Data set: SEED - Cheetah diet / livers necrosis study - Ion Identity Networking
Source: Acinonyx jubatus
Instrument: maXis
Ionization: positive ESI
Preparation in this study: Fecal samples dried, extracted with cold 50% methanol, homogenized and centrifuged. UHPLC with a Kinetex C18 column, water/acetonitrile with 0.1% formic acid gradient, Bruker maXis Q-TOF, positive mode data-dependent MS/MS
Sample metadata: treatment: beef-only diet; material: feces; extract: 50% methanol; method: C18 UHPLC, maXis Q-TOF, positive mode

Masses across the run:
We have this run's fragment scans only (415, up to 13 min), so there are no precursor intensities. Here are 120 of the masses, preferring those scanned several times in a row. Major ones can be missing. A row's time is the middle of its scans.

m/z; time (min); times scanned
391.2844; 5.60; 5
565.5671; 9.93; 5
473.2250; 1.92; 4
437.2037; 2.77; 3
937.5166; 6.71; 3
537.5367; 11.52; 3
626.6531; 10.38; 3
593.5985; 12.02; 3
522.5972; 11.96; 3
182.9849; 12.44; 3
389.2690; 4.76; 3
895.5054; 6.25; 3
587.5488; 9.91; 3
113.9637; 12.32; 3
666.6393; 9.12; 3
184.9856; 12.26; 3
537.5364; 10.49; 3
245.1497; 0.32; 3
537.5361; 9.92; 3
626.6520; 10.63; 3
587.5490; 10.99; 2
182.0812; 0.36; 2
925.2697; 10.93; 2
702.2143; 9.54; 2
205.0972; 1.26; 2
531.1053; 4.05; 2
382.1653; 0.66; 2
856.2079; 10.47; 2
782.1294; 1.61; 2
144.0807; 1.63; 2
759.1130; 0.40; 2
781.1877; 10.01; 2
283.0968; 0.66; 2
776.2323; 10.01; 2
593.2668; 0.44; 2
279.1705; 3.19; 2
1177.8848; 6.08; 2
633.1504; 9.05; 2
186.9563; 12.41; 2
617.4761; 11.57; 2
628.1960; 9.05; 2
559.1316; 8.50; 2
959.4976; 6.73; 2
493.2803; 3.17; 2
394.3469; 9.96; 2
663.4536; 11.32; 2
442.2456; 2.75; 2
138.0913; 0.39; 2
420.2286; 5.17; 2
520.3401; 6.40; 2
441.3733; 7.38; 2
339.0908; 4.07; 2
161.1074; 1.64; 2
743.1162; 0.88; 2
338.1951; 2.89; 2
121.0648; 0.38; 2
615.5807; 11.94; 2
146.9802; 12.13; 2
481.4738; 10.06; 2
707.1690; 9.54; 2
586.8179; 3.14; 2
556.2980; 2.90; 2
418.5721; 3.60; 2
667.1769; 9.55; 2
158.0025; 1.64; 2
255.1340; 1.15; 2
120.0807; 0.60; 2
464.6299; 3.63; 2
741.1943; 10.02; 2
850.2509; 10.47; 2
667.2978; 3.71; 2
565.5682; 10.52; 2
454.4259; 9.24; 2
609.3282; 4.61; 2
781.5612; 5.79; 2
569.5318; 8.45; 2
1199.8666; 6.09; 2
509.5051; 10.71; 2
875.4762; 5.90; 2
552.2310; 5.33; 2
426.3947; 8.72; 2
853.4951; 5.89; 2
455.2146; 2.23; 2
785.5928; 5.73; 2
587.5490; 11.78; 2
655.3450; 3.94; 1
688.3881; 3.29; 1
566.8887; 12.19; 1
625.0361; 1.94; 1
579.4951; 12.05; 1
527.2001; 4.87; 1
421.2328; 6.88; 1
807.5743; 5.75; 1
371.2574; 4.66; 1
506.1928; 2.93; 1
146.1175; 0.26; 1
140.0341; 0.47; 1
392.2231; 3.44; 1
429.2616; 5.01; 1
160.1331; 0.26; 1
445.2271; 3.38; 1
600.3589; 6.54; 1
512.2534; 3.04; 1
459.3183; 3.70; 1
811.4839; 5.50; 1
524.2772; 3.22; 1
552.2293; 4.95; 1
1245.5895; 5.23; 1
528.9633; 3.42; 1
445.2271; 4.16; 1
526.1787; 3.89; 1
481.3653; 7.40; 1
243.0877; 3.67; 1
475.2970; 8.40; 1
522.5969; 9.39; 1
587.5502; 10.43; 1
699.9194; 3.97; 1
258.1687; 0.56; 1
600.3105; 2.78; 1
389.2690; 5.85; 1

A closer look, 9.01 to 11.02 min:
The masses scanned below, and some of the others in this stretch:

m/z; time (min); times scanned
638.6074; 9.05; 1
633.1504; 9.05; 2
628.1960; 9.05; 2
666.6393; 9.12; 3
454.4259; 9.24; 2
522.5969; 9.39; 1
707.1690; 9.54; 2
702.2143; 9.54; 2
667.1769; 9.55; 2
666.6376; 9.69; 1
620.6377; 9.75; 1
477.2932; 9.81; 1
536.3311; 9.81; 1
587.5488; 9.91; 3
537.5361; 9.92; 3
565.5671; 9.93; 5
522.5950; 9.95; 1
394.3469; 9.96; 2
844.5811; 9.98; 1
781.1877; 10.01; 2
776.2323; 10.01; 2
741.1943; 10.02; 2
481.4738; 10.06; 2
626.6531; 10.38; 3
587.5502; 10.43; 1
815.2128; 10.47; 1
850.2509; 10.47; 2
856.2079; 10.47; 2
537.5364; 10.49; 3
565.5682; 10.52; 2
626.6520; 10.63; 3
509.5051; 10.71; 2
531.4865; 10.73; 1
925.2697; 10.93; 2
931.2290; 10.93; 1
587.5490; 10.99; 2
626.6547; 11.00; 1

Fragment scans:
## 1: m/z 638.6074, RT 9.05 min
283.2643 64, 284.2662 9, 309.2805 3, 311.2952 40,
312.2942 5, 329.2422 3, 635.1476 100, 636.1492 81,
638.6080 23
Tentative composition C40H80NO4+. This scan alone may not settle the call.

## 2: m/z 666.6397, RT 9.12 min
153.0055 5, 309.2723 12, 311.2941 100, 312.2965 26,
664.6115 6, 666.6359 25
Candidate ion formulas, none certain: C42H84NO4+ 0.49. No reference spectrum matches.

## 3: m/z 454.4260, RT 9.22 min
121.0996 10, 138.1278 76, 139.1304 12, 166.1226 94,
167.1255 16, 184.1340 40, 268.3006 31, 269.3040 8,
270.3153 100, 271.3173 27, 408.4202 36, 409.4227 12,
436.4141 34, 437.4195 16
[M+H]+ of C28H55NO3; a weak lead is 10-(octadecylamino)-10-oxodecanoic acid, CCCCCCCCCCCCCCCCCCNC(=O)CCCCCCCCC(=O)O or something close to it. Likely class: Fatty Acyls.
Peak formulas, by exact mass:
- 138.1278 C9H16N+
- 166.1226 C10H16NO+
- 184.1340 C10H18NO2+
- 268.3006 C18H38N+
- 270.3153 C18H40N+
- 408.4202 C27H54NO+ (loss of CH2O2)
- 436.4141 C28H54NO2+ (loss of H2O)

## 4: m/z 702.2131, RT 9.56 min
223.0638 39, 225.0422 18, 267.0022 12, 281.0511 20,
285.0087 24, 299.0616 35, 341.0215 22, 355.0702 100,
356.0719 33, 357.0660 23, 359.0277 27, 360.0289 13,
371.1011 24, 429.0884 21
No formula scored well. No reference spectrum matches.

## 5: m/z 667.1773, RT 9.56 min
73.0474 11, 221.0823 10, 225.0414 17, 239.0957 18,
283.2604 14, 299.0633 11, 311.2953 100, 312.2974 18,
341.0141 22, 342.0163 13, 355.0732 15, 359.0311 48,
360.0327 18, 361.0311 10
Reads as siloxane background ion.

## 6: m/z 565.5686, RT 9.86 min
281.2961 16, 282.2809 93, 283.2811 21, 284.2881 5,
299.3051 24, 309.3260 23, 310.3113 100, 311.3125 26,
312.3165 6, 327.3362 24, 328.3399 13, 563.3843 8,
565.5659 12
Tentative composition C36H73N2O2+. This spectrum alone may not be enough to confirm it.
Peak formulas, by exact mass:
- 281.2961 C18H37N2+
- 299.3051 C18H39N2O+
- 309.3260 C20H41N2+
- 310.3113 C20H40NO+
- 327.3362 C20H43N2O+
- 565.5659 precursor
Candidates for C36H72N2O2 [M+H]+, with the chance of each:
- 0.11 N-[2-(hexadecanoylamino)ethyl]octadecanamide, CCCCCCCCCCCCCCCCCC(=O)NCCNC(=O)CCCCCCCCCCCCCCC
- 0.05 CCCCCCCCCCCCCCCC(=O)NCCN(CC)C(=O)CCCCCCCCCCCCCCC (in silico)
- 0.84 other

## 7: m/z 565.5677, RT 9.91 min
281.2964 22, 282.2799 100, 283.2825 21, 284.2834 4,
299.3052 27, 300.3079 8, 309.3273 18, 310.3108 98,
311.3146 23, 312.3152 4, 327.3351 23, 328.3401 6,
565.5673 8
Likely N-[2-(hexadecanoylamino)ethyl]octadecanamide, CCCCCCCCCCCCCCCCCC(=O)NCCNC(=O)CCCCCCCCCCCCCCC or a close isomer (C36H72N2O2, [M+H]+). Likely class: Fatty Acyls.
Peak formulas, by exact mass:
- 282.2799 C18H36NO+
- 299.3052 C18H39N2O+
- 309.3273 C20H41N2+
- 310.3108 C20H40NO+
- 565.5673 precursor

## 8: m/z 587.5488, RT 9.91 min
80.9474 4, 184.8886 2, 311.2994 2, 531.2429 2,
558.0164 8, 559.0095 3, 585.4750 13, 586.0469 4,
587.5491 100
Comes out with scan 7, and the two masses fit one molecule, C36H72N2O2, as [M+H]+ there and [M+Na]+ here. The ion is then C36H72N2NaO2+.

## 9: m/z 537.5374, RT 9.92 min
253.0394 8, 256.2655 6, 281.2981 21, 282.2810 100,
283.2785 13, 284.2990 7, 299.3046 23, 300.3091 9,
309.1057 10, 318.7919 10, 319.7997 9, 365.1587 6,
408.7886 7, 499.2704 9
Ion formula C34H69N2O2+; adduct and structure open.

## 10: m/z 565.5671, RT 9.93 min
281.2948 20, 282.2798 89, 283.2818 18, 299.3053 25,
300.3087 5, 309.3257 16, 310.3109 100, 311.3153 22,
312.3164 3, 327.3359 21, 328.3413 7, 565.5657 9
Likely N-[2-(hexadecanoylamino)ethyl]octadecanamide, CCCCCCCCCCCCCCCCCC(=O)NCCNC(=O)CCCCCCCCCCCCCCC or a close isomer (C36H72N2O2, [M+H]+). Likely class: Fatty Acyls.
Peak formulas, by exact mass:
- 281.2948 C18H37N2+
- 282.2798 C18H36NO+
- 299.3053 C18H39N2O+
- 309.3257 C20H41N2+
- 310.3109 C20H40NO+
- 565.5657 precursor

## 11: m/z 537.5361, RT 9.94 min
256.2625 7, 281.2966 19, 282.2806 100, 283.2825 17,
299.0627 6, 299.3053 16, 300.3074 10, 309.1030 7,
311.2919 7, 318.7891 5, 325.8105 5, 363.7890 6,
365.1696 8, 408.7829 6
Ion formula C34H69N2O2+; adduct and structure open.

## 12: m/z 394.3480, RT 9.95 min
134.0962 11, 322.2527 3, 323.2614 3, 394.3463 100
Likely DODPA, CC(C)(C)CC(C)(C)c1ccc(Nc2ccc(C(C)(C)CC(C)(C)C)cc2)cc1 (C28H43N, [M+H]+). Likely class: Benzene and substituted derivatives.
Peak formulas, by exact mass:
- 134.0962 C9H12N+
- 322.2527 C23H32N+ (loss of C5H12)
- 323.2614 C23H33N+•
- 394.3463 precursor
Candidates for C28H43N [M+H]+, with the chance of each:
- 0.71 DODPA, CC(C)(C)CC(C)(C)c1ccc(Nc2ccc(C(C)(C)CC(C)(C)C)cc2)cc1
- 0.12 CCCCCC(C)(C)c1ccc(Nc2ccc(C(C)(C)CCCCC)cc2)cc1
- 0.04 CCC(C)(C)C(C)(C)c1ccc(Nc2ccc(C(C)(C)C(C)(C)CC)cc2)cc1
- 0.13 other

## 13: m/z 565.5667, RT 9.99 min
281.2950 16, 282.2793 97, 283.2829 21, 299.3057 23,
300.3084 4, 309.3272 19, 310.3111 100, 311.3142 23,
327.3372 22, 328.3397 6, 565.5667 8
Likely N-[2-(hexadecanoylamino)ethyl]octadecanamide, CCCCCCCCCCCCCCCCCC(=O)NCCNC(=O)CCCCCCCCCCCCCCC or a close isomer (C36H72N2O2, [M+H]+). Likely class: Fatty Acyls.
Peak formulas, by exact mass:
- 281.2950 C18H37N2+
- 282.2793 C18H36NO+
- 299.3057 C18H39N2O+
- 309.3272 C20H41N2+
- 310.3111 C20H40NO+
- 327.3372 C20H43N2O+
- 565.5667 precursor

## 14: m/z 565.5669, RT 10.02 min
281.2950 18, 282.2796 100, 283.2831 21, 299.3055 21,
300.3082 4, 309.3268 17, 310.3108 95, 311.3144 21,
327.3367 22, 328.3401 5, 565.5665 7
Likely N-[2-(hexadecanoylamino)ethyl]octadecanamide, CCCCCCCCCCCCCCCCCC(=O)NCCNC(=O)CCCCCCCCCCCCCCC or a close isomer (C36H72N2O2, [M+H]+). Likely class: Fatty Acyls.
Peak formulas, by exact mass:
- 281.2950 C18H37N2+
- 282.2796 C18H36NO+
- 299.3055 C18H39N2O+
- 309.3268 C20H41N2+
- 310.3108 C20H40NO+
- 327.3367 C20H43N2O+
- 565.5665 precursor

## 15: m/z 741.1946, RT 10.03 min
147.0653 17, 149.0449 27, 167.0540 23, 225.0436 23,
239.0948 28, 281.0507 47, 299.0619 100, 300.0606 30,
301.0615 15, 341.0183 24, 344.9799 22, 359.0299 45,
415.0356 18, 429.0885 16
By mass alone: 149.0449 C5H9O5+, 147.0653 C6H11O4+. No formula scored well. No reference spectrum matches.

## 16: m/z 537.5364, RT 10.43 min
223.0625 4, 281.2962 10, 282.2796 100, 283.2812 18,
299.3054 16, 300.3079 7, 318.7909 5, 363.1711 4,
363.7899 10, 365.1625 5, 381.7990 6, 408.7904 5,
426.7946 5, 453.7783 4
[M+H]+ of C34H68N2O2; a weak lead is N-[2-(hexadecanoylamino)ethyl]hexadecanamide, CCCCCCCCCCCCCCCC(=O)NCCNC(=O)CCCCCCCCCCCCCCC or something close to it. Likely class: Fatty Acyls. This scan alone may not settle the call.
Peak formulas, by exact mass:
- 281.2962 C18H37N2+
- 282.2796 C18H36NO+
- 299.3054 C18H39N2O+

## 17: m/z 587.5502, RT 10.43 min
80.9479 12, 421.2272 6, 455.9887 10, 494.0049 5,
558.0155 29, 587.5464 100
Tentative composition C36H72N2NaO2+. This ion alone may not settle the call.

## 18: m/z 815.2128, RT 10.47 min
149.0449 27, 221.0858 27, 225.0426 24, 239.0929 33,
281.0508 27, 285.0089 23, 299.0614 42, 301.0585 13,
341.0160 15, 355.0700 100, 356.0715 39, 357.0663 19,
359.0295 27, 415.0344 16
By mass alone: 149.0449 C5H9O5+. No formula scored well. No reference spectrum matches.

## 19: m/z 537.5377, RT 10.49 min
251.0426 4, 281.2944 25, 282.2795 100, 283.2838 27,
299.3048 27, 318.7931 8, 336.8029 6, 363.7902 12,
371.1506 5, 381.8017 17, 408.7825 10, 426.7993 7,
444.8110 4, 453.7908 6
[M+H]+ of C34H68N2O2; a weak lead is N-[2-(hexadecanoylamino)ethyl]hexadecanamide, CCCCCCCCCCCCCCCC(=O)NCCNC(=O)CCCCCCCCCCCCCCC or something close to it. Likely class: Fatty Acyls.
Peak formulas, by exact mass:
- 281.2944 C18H37N2+
- 282.2795 C18H36NO+
- 299.3048 C18H39N2O+

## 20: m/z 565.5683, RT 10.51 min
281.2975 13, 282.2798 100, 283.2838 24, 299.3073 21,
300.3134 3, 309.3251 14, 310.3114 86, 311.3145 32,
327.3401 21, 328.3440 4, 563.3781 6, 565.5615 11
Likely N-[2-(hexadecanoylamino)ethyl]octadecanamide, CCCCCCCCCCCCCCCCCC(=O)NCCNC(=O)CCCCCCCCCCCCCCC or a close isomer (C36H72N2O2, [M+H]+).
Peak formulas, by exact mass:
- 282.2798 C18H36NO+
- 310.3114 C20H40NO+
- 565.5615 precursor

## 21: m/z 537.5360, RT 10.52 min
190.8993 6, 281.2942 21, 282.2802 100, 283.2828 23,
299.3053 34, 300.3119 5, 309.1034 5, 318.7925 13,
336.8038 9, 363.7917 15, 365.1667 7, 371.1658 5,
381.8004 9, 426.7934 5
[M+H]+ of C34H68N2O2; a weak lead is N-[2-(hexadecanoylamino)ethyl]hexadecanamide, CCCCCCCCCCCCCCCC(=O)NCCNC(=O)CCCCCCCCCCCCCCC or something close to it. Likely class: Fatty Acyls.
Peak formulas, by exact mass:
- 282.2802 C18H36NO+
- 299.3053 C18H39N2O+

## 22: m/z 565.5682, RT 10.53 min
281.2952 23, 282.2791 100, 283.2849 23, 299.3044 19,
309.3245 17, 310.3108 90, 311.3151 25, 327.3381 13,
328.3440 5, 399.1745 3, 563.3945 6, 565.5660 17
Likely N-[2-(hexadecanoylamino)ethyl]octadecanamide, CCCCCCCCCCCCCCCCCC(=O)NCCNC(=O)CCCCCCCCCCCCCCC or a close isomer (C36H72N2O2, [M+H]+). Likely class: Fatty Acyls.
Peak formulas, by exact mass:
- 281.2952 C18H37N2+
- 282.2791 C18H36NO+
- 310.3108 C20H40NO+
- 327.3381 C20H43N2O+
- 565.5660 precursor

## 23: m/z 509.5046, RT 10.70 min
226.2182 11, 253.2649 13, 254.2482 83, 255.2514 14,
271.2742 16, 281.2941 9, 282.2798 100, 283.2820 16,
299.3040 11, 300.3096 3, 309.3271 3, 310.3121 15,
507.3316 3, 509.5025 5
[M+H]+ of C32H64N2O2; a weak lead is N-[2-(tetradecanoylamino)ethyl]hexadecanamide, CCCCCCCCCCCCCCCC(=O)NCCNC(=O)CCCCCCCCCCCCC or something close to it. Likely class: Fatty Acyls.
Peak formulas, by exact mass:
- 253.2649 C16H33N2+
- 254.2482 C16H32NO+
- 271.2742 C16H35N2O+
- 282.2798 C18H36NO+
- 509.5025 precursor

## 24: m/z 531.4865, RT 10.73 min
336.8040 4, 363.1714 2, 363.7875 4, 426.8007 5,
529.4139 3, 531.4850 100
Appears at about the same time as scan 23, and together they fit one molecule, C32H64N2O2, as [M+H]+ there and [M+Na]+ here. That would make the ion C32H64N2NaO2+.

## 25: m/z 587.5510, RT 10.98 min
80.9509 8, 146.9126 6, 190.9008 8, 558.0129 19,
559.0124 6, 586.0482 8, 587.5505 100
Reads as inorganic or metal-containing ion. This scan alone may not settle the call.

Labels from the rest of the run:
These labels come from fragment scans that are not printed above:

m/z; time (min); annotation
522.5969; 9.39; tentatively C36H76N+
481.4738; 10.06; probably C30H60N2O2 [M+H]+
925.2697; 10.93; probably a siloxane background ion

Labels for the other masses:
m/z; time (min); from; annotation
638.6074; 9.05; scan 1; tentatively C40H80NO4+
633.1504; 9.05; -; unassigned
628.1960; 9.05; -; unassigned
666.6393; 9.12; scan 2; unassigned
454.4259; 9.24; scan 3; tentatively 10-(octadecylamino)-10-oxodecanoic acid or an isomer, C28H55NO3 [M+H]+, usually a lab contaminant
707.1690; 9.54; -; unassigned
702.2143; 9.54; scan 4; unassigned
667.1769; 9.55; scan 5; probably a siloxane background ion
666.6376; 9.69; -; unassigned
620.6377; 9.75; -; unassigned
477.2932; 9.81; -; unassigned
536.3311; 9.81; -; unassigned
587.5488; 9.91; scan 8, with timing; probably [M+Na]+ of the molecule that gives 565.5671 (likely N-[2-(hexadecanoylamino)ethyl]octadecanamide or an isomer), usually a lab contaminant
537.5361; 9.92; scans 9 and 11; probably C34H69N2O2+
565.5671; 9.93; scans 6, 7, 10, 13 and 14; likely N-[2-(hexadecanoylamino)ethyl]octadecanamide or an isomer, C36H72N2O2 [M+H]+, usually a lab contaminant
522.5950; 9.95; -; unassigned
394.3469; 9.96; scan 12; likely DODPA, C28H43N [M+H]+, usually a lab contaminant
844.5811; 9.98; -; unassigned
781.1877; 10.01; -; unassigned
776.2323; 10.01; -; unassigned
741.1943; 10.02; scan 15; unassigned
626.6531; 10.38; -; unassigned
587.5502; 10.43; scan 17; tentatively C36H72N2NaO2+
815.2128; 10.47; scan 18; unassigned
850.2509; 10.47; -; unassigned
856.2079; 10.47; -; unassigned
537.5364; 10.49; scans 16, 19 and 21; tentatively N-[2-(hexadecanoylamino)ethyl]hexadecanamide or an isomer, C34H68N2O2 [M+H]+, usually a lab contaminant
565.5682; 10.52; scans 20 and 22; likely N-[2-(hexadecanoylamino)ethyl]octadecanamide or an isomer, C36H72N2O2 [M+H]+, usually a lab contaminant
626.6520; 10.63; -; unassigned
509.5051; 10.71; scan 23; tentatively N-[2-(tetradecanoylamino)ethyl]hexadecanamide or an isomer, C32H64N2O2 [M+H]+, usually a lab contaminant
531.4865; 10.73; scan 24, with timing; probably [M+Na]+ of the molecule that gives 509.5051 (C32H64N2O2), usually a lab contaminant
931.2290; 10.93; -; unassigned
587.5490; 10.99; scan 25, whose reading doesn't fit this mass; unassigned
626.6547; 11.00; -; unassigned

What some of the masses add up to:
- At 9.93 min, 2 masses probably come from one molecule, likely N-[2-(hexadecanoylamino)ethyl]octadecanamide or an isomer (C36H72N2O2), usually a lab contaminant: 565.5671 [M+H]+ and 587.5488 [M+Na]+.
- At 10.71 min, 2 masses probably come from one molecule, tentatively N-[2-(tetradecanoylamino)ethyl]hexadecanamide or an isomer (C32H64N2O2), usually a lab contaminant: 509.5051 [M+H]+ and 531.4865 [M+Na]+.